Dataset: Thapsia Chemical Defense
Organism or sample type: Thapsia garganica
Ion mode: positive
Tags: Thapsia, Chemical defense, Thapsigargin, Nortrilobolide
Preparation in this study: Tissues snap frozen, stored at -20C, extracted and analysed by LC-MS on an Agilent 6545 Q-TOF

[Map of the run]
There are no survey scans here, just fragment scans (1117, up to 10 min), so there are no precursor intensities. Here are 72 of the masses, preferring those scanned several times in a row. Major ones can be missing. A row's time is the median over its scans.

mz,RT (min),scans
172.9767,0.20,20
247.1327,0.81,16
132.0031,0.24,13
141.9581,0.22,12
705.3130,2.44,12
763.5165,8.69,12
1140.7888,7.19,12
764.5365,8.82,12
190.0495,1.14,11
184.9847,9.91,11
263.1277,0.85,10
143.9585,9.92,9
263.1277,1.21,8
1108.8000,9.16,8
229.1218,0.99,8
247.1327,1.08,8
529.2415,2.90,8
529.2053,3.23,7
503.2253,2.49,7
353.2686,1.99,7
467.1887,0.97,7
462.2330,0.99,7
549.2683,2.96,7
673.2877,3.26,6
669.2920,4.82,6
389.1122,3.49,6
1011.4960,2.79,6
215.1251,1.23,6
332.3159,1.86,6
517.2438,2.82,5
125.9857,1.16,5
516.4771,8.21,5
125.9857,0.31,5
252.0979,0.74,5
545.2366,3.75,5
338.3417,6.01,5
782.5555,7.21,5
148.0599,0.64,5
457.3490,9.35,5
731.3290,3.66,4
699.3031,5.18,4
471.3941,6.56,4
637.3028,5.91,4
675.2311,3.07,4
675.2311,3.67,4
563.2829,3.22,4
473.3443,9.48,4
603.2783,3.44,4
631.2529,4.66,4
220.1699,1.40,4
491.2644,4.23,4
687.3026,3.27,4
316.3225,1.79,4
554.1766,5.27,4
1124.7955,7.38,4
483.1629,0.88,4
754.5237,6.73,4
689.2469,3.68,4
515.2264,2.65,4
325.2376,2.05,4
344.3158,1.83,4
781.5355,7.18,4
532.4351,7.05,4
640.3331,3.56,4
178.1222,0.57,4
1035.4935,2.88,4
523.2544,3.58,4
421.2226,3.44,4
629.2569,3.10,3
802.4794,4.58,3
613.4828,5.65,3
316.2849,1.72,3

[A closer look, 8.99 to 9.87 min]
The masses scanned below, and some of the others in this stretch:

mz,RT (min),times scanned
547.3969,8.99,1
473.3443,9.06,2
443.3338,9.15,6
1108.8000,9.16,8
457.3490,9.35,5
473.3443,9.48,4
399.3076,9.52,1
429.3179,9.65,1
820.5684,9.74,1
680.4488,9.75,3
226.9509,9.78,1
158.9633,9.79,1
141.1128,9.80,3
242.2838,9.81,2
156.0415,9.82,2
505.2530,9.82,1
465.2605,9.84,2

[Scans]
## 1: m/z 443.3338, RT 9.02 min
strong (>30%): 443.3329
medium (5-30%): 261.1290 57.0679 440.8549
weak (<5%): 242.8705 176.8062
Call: Ion formula probably C23H48NaO6+. A better scan would help confirm this.

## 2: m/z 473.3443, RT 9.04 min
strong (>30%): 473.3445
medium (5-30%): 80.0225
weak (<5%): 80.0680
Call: Ion formula probably C24H50NaO7+. A better scan would help confirm this.
Possible structures for C24H50O7 [M+Na]+ (probability): Hexaethylene glycol monododecyl ether, CCCCCCCCCCCCOCCOCCOCCOCCOCCOCCO, p=0.29 | CC(C)CC(C)CC(CC(C)C)OCCOCCOCCOCCOCCOCCO, p=0.06 | not listed, p=0.65

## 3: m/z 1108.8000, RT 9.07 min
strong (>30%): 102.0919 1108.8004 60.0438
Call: Low-mass fragments fit 102.0919 C5H12NO+, 60.0438 C2H6NO+.

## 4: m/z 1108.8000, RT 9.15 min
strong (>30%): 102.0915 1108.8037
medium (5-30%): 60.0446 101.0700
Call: Low-mass fragments fit 102.0915 C5H12NO+, 101.0700 C4H9N2O+, 60.0446 C2H6NO+.

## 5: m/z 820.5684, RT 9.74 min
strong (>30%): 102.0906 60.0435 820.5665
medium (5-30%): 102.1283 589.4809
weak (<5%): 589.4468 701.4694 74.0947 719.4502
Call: Low-mass fragments fit 102.1283 C6H16N+, 60.0435 C2H6NO+.

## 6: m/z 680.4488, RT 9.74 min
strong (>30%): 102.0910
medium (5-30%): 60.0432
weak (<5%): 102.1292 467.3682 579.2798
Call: Ion formula probably C34H67NO10P+. A better scan would help confirm this.

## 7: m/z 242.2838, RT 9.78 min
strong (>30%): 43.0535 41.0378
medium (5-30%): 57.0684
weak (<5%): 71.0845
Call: The ion is C16H36N+.
Peaks: 41.0378 C3H5+ | 43.0535 C3H7+ (C13H29N lost) | 71.0845 C5H11+ (C11H25N lost)

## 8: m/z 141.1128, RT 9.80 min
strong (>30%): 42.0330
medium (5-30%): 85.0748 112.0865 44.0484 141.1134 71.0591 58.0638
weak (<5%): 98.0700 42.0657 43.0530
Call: Putatively Methenamine (C6H12N4, [M+H]+): C1N2CN3CN1CN(C2)C3.
Peaks: 42.0330 C2H4N+ (C4H9N3 lost) | 44.0484 C2H6N+ (C4H7N3 lost) | 58.0638 C3H8N+ (C3H5N3 lost) | 71.0591 C3H7N2+ (C3H6N2 lost) | 85.0748 C4H9N2+ (C2H4N2 lost) | 98.0700 C4H8N3+ (C2H5N lost) | 112.0865 C5H10N3+ (CH3N lost) | 141.1134 C6H13N4+ precursor

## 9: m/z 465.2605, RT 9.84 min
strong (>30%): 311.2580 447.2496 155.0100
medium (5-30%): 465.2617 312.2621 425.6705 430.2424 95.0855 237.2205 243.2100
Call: Mass differences fit H2O to 447.2496. Low-mass fragments fit 95.0855 C7H11+.

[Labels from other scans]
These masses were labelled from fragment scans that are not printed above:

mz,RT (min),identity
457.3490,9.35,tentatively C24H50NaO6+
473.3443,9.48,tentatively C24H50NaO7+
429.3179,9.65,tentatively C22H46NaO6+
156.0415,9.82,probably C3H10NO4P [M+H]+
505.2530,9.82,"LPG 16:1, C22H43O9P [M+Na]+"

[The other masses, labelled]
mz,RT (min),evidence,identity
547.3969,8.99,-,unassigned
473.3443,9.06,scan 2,tentatively C24H50NaO7+
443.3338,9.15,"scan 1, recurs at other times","tentatively C23H48NaO6+ (perhaps background, or a peak's tail)"
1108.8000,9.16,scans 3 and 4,unassigned
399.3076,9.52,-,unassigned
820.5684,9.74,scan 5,unassigned
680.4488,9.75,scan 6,tentatively C34H67NO10P+
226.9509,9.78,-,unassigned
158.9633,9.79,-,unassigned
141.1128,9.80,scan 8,"putatively Methenamine, C6H12N4 [M+H]+, usually a lab contaminant"
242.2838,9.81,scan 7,C16H36N+
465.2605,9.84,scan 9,unassigned